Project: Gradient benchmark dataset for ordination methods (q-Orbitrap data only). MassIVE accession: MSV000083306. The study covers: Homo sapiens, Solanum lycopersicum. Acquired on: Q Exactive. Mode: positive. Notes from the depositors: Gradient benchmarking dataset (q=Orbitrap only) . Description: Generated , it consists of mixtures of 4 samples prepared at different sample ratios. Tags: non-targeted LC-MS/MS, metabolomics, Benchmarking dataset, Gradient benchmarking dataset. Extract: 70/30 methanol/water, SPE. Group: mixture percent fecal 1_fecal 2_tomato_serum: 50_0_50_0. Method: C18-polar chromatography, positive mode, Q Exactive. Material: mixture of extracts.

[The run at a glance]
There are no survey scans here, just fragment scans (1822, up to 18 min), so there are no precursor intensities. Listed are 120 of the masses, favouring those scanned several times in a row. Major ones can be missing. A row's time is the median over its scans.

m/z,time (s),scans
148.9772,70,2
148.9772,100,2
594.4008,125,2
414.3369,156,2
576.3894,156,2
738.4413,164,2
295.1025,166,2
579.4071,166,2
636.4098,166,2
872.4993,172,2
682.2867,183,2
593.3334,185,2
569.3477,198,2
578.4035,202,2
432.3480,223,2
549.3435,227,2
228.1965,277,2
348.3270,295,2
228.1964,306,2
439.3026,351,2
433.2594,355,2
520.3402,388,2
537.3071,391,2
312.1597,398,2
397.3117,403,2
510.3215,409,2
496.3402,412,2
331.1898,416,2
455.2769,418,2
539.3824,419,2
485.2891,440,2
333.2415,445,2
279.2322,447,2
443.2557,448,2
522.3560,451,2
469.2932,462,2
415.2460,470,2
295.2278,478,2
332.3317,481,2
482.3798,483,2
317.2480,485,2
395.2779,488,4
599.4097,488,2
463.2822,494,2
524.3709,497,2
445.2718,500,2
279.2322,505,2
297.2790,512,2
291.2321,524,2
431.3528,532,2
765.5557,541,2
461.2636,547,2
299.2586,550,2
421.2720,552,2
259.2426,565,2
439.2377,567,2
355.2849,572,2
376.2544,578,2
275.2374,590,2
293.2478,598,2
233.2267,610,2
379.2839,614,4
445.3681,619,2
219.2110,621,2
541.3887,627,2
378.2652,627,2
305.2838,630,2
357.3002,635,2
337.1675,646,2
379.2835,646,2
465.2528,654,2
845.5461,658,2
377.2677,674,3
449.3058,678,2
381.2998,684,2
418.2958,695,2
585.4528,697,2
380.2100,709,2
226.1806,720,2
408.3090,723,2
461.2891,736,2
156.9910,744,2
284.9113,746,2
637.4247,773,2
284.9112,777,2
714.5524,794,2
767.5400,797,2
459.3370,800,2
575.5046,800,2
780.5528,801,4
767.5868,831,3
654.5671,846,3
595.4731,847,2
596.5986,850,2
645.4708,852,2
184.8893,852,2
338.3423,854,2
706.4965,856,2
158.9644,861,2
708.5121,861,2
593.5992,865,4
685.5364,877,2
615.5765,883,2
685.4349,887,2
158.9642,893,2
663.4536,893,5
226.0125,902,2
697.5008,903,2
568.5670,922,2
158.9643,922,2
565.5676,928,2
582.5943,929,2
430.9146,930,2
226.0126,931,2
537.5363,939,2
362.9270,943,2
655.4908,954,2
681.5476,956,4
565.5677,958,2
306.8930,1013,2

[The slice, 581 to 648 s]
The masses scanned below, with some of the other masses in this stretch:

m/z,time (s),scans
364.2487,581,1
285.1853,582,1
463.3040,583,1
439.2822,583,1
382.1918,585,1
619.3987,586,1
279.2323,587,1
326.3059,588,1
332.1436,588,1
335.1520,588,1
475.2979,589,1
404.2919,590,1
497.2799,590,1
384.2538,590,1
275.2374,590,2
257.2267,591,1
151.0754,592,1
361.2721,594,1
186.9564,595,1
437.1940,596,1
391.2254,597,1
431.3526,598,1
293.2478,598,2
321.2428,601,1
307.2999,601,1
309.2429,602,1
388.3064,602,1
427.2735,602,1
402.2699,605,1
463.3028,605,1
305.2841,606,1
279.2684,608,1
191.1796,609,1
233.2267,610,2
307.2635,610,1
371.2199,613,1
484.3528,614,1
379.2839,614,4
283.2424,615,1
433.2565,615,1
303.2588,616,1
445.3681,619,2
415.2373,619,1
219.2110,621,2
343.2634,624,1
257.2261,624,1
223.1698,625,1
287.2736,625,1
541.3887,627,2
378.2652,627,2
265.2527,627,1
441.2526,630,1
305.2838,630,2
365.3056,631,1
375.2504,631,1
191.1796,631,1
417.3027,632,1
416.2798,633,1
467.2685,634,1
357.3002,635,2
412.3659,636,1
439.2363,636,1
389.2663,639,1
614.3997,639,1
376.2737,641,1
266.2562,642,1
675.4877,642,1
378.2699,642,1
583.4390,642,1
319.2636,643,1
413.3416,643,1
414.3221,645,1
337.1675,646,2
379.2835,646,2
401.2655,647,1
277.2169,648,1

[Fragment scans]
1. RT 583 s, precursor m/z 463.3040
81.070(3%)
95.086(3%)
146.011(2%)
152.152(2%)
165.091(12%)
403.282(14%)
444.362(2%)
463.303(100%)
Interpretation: Precursor loses C2H4O2 to 403.282. Small ions: 95.086 C7H11+, 81.070 C6H9+. Tentative formulas, best first: C25H44NaO6+ 0.17.

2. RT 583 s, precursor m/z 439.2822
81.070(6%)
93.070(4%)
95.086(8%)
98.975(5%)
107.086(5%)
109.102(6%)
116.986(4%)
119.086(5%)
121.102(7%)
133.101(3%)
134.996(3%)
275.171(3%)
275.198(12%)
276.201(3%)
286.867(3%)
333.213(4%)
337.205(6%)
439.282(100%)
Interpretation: Best ion formula, uncertain: C26H40NaO4+.
Peak formulas, by exact mass:
- 439.282 C26H40NaO4+ (precursor)
- 275.198 C16H28NaO2+
- 133.101 C10H13+
- 119.086 C9H11+
- 109.102 C8H13+
- 107.086 C8H11+
- 95.086 C7H11+
- 93.070 C7H9+
- 81.070 C6H9+

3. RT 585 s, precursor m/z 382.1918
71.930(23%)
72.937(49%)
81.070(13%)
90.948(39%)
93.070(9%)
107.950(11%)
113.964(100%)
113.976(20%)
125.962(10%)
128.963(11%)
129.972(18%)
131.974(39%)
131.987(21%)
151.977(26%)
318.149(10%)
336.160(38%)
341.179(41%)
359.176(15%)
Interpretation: Likely iron adduct ion: FeC18H34N2O3+.

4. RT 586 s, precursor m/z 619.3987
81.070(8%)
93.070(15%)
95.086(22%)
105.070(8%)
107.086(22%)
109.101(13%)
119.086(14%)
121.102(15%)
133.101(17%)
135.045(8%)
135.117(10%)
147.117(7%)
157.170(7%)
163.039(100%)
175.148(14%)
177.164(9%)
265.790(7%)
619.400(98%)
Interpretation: Tentatively 3beta-O-cis-caffeoylbetulinic acid, C=C(C)C1CCC2(C(=O)O)CCC3(C)C(CCC4C5(C)CCC(OC(=O)C=Cc6ccc(O)c(O)c6)C(C)(C)C5CCC43C)C12 or a related isomer (C39H54O6, [M+H]+).
Structure candidates for C39H54O6 [M+H]+, most likely first:
- 15% 3beta-O-cis-caffeoylbetulinic acid, C=C(C)C1CCC2(C(=O)O)CCC3(C)C(CCC4C5(C)CCC(OC(=O)C=Cc6ccc(O)c(O)c6)C(C)(C)C5CCC43C)C12
- 85% none of these
Peak formulas, by exact mass:
- 619.400 C39H55O6+ (precursor)
- 177.164 C13H21+
- 175.148 C13H19+
- 163.039 C9H7O3+
- 147.117 C11H15+
- 135.117 C10H15+
- 135.045 C8H7O2+
- 133.101 C10H13+
- 119.086 C9H11+
- 109.101 C8H13+
- 107.086 C8H11+
- 105.070 C8H9+
- 95.086 C7H11+
- 93.070 C7H9+
- 81.070 C6H9+

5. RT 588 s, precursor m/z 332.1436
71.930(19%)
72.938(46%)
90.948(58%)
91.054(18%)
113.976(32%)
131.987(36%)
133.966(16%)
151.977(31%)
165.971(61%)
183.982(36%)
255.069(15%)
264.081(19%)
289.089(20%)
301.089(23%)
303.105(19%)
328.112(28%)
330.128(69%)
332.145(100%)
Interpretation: Likely iron adduct ion: FeC18H28O2+.

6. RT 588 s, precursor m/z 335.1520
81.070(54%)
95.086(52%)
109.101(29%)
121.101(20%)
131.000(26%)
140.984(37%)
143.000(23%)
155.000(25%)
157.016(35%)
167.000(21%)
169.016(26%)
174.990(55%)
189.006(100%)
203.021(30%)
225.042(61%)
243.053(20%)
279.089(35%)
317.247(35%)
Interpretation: Likely nickel adduct ion: NiC16H27N3O+. A better scan would help confirm this.

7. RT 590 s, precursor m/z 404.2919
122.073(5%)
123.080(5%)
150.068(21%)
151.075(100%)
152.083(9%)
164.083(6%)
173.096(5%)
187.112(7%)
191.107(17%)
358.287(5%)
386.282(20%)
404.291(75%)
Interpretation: Precursor loses H2O to 386.282. Tentative formulas, best first: C23H38N3O3+ 0.87. The first would be C23H37N3O3 as [M+H]+. Assuming C23H38N3O3+: assigned ions: 386.282 C23H36N3O2+, 358.287 C22H36N3O+, 191.107 C12H15O2+, 187.112 C13H15O+, 173.096 C12H13O+, 151.075 C9H11O2+, 123.080 C8H11O+.

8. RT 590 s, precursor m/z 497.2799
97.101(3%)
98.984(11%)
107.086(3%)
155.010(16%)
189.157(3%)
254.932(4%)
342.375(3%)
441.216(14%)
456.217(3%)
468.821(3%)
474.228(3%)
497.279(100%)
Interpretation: Ion formula C28H43NaO4P+; adduct and structure open. Another ion of the same compound would help confirm this.

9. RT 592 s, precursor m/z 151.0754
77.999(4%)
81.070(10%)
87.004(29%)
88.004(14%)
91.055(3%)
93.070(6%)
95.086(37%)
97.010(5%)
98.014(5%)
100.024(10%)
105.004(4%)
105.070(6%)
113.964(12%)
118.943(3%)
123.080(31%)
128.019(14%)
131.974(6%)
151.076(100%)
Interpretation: Ion formula C9H11O2+; adduct and structure open. Possibly formed in the source.

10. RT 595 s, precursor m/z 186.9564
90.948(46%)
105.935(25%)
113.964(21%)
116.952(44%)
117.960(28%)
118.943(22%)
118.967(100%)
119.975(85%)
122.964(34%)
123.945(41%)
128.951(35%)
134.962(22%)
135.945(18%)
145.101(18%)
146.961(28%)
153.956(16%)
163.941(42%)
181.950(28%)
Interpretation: Reads as inorganic or metal-containing ion.

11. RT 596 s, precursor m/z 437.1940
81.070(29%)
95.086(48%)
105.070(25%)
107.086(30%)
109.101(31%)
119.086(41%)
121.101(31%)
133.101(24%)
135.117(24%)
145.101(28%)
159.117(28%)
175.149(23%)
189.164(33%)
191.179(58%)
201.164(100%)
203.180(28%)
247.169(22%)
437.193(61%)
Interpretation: Small ions: 159.117 C12H15+, 145.101 C11H13+, 135.117 C10H15+, 133.101 C10H13+, 119.086 C9H11+, 109.101 C8H13+, 107.086 C8H11+, 105.070 C8H9+, 95.086 C7H11+, 81.070 C6H9+. Tentative formulas, best first: C19H34O9P+ 0.35; C24H30NaO6+ 0.15.

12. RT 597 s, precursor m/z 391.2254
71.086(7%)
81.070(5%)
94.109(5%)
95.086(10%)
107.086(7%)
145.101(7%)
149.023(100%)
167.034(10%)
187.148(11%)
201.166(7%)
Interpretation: Best ion formula, uncertain: C21H36KO4+. Another ion of the same compound would help confirm this.

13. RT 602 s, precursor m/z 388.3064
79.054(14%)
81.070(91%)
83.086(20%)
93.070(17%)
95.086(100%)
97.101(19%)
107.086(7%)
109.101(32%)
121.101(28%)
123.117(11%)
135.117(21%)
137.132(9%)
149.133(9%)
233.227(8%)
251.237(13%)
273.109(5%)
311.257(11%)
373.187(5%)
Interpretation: Tentatively 1,4r-diacetoxy-2r-hydroxy-n-heptadeca-16-ene, C=CCCCCCCCCCCCC(CC(O)COC(C)=O)OC(C)=O or a related isomer (C21H38O5, [M+NH4]+). Likely class: Fatty Acyls.
Structure candidates for C21H38O5 [M+NH4]+, most likely first:
- 23% 1,4r-diacetoxy-2r-hydroxy-n-heptadeca-16-ene, C=CCCCCCCCCCCCC(CC(O)COC(C)=O)OC(C)=O
- 10% 1,2r-diacetoxy-4r-hydroxy-n-heptadeca-16-ene, C=CCCCCCCCCCCCC(O)CC(COC(C)=O)OC(C)=O
- 6% [(2R,4R)-2-acetyloxy-1-hydroxyheptadec-16-en-4-yl] acetate, C=CCCCCCCCCCCCC(CC(CO)OC(C)=O)OC(C)=O
- 61% none of these
Peak formulas, by exact mass:
- 311.257 C19H35O3+ (loss of C2H7NO2)
- 251.237 C17H31O+
- 149.133 C11H17+
- 137.132 C10H17+
- 135.117 C10H15+
- 123.117 C9H15+
- 109.101 C8H13+
- 107.086 C8H11+
- 97.101 C7H13+
- 95.086 C7H11+
- 93.070 C7H9+
- 83.086 C6H11+
- 81.070 C6H9+
- 79.054 C6H7+

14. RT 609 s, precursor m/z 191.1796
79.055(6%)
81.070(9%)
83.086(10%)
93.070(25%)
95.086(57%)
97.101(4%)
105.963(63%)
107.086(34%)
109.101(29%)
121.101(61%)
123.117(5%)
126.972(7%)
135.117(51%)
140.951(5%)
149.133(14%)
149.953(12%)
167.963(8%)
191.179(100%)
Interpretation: Ion formula C14H23+; adduct and structure open.
Peak formulas, by exact mass:
- 191.179 C14H23+ (precursor)
- 149.133 C11H17+ (loss of C3H6)
- 135.117 C10H15+ (loss of C4H8)
- 123.117 C9H15+ (loss of C5H8)
- 109.101 C8H13+ (loss of C6H10)
- 107.086 C8H11+ (loss of C6H12)
- 97.101 C7H13+ (loss of C7H10)
- 95.086 C7H11+ (loss of C7H12)
- 93.070 C7H9+ (loss of C7H14)
- 83.086 C6H11+
- 81.070 C6H9+
- 79.055 C6H7+

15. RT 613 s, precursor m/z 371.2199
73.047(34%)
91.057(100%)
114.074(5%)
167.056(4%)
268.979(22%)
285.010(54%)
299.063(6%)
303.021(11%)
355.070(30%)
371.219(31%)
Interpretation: Reads as siloxane background ion.

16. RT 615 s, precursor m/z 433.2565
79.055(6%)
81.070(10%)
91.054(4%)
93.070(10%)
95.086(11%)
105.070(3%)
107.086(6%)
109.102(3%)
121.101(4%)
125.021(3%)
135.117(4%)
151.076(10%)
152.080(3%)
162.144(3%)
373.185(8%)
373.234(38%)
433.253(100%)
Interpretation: Precursor loses C2H4O2 to 373.234. Small ions: 151.076 C9H11O2+, 135.117 C10H15+, 109.102 C8H13+, 107.086 C8H11+, 105.070 C8H9+, 95.086 C7H11+, 93.070 C7H9+, 91.054 C7H7+, 81.070 C6H9+, 79.055 C6H7+. Tentative formulas, best first: C23H38NaO6+ 0.36.

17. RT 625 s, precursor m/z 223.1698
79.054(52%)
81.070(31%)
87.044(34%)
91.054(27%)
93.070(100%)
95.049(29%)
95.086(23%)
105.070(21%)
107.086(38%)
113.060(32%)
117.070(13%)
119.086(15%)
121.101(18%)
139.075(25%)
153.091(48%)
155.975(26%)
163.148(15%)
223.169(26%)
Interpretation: Tentatively the lipid FA 14:3 (C14H22O2, [M+H]+).
Peak formulas, by exact mass:
- 223.169 C14H23O2+ (precursor)
- 163.148 C12H19+ (loss of C2H4O2)
- 153.091 C9H13O2+ (loss of C5H10)
- 139.075 C8H11O2+ (loss of C6H12)
- 119.086 C9H11+
- 117.070 C9H9+
- 113.060 C6H9O2+
- 107.086 C8H11+
- 105.070 C8H9+
- 95.086 C7H11+
- 95.049 C6H7O+
- 93.070 C7H9+
- 91.054 C7H7+
- 87.044 C4H7O2+
- 81.070 C6H9+
- 79.054 C6H7+

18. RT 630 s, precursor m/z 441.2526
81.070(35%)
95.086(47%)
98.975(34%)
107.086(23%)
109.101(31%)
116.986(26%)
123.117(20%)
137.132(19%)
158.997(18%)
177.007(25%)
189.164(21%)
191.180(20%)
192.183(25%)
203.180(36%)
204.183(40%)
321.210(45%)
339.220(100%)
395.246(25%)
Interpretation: Small ions: 137.132 C10H17+, 123.117 C9H15+, 109.101 C8H13+, 107.086 C8H11+, 95.086 C7H11+, 81.070 C6H9+.

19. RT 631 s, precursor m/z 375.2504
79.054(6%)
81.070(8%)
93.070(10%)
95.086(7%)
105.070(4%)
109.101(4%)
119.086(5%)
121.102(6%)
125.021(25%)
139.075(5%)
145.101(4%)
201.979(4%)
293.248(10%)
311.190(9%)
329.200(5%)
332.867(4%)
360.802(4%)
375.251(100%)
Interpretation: Small ions: 145.101 C11H13+, 119.086 C9H11+, 109.101 C8H13+, 105.070 C8H9+, 95.086 C7H11+, 93.070 C7H9+, 81.070 C6H9+, 79.054 C6H7+.

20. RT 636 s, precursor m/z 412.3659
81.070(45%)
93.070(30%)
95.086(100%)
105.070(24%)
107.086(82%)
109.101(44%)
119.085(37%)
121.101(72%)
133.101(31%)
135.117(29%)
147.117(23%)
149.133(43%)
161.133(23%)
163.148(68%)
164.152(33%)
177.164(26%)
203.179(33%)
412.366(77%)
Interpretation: Ion formula C29H47O+; adduct and structure open. The selected precursor is its M+1 isotope peak.

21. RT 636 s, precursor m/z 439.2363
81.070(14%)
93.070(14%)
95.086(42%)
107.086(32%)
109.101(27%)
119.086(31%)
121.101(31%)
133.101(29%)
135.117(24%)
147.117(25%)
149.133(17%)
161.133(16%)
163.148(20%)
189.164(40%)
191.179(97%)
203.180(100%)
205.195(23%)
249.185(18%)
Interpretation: Small ions: 163.148 C12H19+, 161.133 C12H17+, 149.133 C11H17+, 147.117 C11H15+, 135.117 C10H15+, 133.101 C10H13+, 119.086 C9H11+, 109.101 C8H13+, 107.086 C8H11+, 95.086 C7H11+, 93.070 C7H9+, 81.070 C6H9+. Tentative formulas, best first: C20H39O8S+ 0.15.

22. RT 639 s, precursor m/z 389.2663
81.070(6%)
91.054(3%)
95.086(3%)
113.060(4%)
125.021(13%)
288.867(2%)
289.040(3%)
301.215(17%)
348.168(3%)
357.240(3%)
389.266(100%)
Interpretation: Best ion formula, uncertain: C22H38NaO4+.
Peak formulas, by exact mass:
- 389.266 C22H38NaO4+ (precursor)
- 357.240 C21H34NaO3+ (loss of CH4O)
- 301.215 C18H30NaO2+ (loss of C4H8O2)
- 125.021 C4H6NaO3+
- 113.060 C6H9O2+
- 95.086 C7H11+
- 91.054 C7H7+
- 81.070 C6H9+

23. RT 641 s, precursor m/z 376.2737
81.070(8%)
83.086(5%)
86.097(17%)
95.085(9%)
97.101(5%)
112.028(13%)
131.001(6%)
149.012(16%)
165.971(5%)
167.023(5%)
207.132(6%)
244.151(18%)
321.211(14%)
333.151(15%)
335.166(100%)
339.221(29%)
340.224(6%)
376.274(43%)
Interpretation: Small ions: 95.085 C7H11+, 86.097 C5H12N+, 81.070 C6H9+. Possible markers: 86.097 (leucine or isoleucine immonium).

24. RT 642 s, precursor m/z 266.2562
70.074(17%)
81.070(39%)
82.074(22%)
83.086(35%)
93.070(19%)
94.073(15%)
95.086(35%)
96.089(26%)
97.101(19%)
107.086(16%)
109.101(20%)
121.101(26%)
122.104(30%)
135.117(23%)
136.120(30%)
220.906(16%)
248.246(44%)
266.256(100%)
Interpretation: Ion formula C18H33O+; adduct and structure open. Likely class: Fatty Acyls. The selected precursor is its M+1 isotope peak.

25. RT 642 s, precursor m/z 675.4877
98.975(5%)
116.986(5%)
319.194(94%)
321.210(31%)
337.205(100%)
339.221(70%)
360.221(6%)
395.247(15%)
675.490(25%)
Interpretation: Tentative formulas, best first: C37H73O6P2+ 0.40.

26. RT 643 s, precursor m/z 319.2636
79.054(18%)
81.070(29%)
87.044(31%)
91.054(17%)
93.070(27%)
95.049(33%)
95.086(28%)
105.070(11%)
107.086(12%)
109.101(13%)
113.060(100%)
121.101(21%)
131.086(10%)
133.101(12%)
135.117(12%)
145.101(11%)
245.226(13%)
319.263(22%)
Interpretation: Ion formula C21H35O2+; adduct and structure open.
Peak formulas, by exact mass:
- 319.263 C21H35O2+ (precursor)
- 245.226 C18H29+ (loss of C3H6O2)
- 145.101 C11H13+
- 135.117 C10H15+
- 133.101 C10H13+
- 131.086 C10H11+
- 113.060 C6H9O2+
- 109.101 C8H13+
- 107.086 C8H11+
- 105.070 C8H9+
- 95.086 C7H11+
- 95.049 C6H7O+
- 93.070 C7H9+
- 91.054 C7H7+
- 87.044 C4H7O2+
- 81.070 C6H9+
- 79.054 C6H7+

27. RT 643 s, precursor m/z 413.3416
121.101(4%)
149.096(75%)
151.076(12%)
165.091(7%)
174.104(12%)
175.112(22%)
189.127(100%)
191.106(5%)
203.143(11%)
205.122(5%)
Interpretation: Best ion formula, uncertain: C28H45O2+. Another ion of the same compound would help confirm this.
Peak formulas, by exact mass:
- 205.122 C13H17O2+
- 203.143 C14H19O+
- 191.106 C12H15O2+
- 189.127 C13H17O+
- 175.112 C12H15O+
- 174.104 C12H14O+•
- 165.091 C10H13O2+
- 151.076 C9H11O2+
- 149.096 C10H13O+

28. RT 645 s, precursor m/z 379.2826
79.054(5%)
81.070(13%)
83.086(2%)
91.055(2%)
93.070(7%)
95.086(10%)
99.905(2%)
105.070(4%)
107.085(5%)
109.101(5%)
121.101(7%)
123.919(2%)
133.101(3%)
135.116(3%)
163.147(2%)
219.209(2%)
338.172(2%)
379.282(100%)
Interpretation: [M+Na]+ of MG 18:1, C21H40O4. Another ion of the same compound would help confirm this.
Peak formulas, by exact mass:
- 379.282 C21H40NaO4+ (precursor)
- 163.147 C12H19+
- 135.116 C10H15+
- 133.101 C10H13+
- 109.101 C8H13+
- 107.085 C8H11+
- 105.070 C8H9+
- 95.086 C7H11+
- 93.070 C7H9+
- 91.055 C7H7+
- 83.086 C6H11+
- 81.070 C6H9+
- 79.054 C6H7+

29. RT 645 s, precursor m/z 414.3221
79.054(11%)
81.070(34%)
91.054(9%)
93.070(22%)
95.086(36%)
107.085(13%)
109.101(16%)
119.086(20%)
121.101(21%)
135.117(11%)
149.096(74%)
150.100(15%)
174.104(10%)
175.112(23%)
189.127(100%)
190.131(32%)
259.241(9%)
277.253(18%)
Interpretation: Likely formula C23H40O5 ([M+NH4]+, ion C23H44NO5+).
Peak formulas, by exact mass:
- 277.253 C19H33O+
- 189.127 C13H17O+
- 175.112 C12H15O+
- 149.096 C10H13O+
- 135.117 C10H15+
- 119.086 C9H11+
- 109.101 C8H13+
- 107.085 C8H11+
- 95.086 C7H11+
- 93.070 C7H9+
- 91.054 C7H7+
- 81.070 C6H9+
- 79.054 C6H7+

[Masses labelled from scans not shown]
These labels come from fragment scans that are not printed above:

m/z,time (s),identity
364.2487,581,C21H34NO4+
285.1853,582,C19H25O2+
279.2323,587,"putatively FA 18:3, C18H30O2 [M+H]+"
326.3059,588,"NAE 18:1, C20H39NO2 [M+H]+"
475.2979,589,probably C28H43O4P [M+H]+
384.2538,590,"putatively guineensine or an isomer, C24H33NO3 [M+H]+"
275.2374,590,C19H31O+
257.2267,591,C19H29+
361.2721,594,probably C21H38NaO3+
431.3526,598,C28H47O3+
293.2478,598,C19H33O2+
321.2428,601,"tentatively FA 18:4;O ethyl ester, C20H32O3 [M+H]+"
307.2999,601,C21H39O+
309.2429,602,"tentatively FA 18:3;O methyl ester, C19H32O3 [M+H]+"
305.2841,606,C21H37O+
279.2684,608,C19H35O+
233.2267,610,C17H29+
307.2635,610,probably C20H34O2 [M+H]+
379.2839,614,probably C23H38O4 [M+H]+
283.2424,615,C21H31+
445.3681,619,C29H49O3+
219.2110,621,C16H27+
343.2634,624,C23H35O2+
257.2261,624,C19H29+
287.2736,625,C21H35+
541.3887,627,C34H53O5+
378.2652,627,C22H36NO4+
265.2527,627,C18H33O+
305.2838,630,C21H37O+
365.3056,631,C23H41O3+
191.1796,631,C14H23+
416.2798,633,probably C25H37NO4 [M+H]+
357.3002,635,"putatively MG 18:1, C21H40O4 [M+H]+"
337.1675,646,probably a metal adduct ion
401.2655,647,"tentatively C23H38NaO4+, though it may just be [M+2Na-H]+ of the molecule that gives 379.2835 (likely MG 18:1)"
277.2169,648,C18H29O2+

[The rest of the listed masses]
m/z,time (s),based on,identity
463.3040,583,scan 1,unassigned
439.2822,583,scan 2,tentatively C26H40NaO4+
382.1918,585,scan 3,probably an iron adduct ion
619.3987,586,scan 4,"tentatively 3beta-O-cis-caffeoylbetulinic acid or an isomer, C39H54O6 [M+H]+"
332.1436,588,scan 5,probably an iron adduct ion
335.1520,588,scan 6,probably a nickel adduct ion
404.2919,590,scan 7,unassigned
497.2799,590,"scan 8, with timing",probably [M+Na]+ of the molecule that gives 475.2979 (C28H43O4P)
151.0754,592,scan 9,probably C9H11O2+
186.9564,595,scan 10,probably an inorganic or metal-containing ion
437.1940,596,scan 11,unassigned
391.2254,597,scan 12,tentatively C21H36KO4+
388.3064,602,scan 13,"tentatively 1,4r-diacetoxy-2r-hydroxy-n-heptadeca-16-ene or an isomer, C21H38O5 [M+NH4]+"
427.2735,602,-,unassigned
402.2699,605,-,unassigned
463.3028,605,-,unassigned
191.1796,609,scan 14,C14H23+
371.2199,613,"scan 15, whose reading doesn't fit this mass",unassigned
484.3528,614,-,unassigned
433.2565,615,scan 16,unassigned
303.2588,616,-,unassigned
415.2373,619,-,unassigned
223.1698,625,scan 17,"tentatively FA 14:3, C14H22O2 [M+H]+"
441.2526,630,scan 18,unassigned
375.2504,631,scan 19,unassigned
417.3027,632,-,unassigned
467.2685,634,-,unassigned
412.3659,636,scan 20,perhaps an isotope peak of C29H47O+
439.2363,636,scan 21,unassigned
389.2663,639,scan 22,tentatively C22H38NaO4+
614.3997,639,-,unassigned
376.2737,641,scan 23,unassigned
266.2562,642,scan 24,perhaps an isotope peak of C18H33O+
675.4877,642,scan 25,unassigned
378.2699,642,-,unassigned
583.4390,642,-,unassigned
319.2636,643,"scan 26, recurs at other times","C21H35O2+ (perhaps background, or a peak's tail)"
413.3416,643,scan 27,tentatively C28H45O2+
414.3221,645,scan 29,probably C23H40O5 [M+NH4]+
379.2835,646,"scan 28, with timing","likely MG 18:1, C21H40O4 [M+Na]+, though it may just be [M+H-H2O]+ of the molecule that gives 414.3221 (C23H40O5)"

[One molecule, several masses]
- At 589 s, 2 masses probably come from one molecule, C28H43O4P: 475.2979 [M+H]+ and 497.2799 [M+Na]+.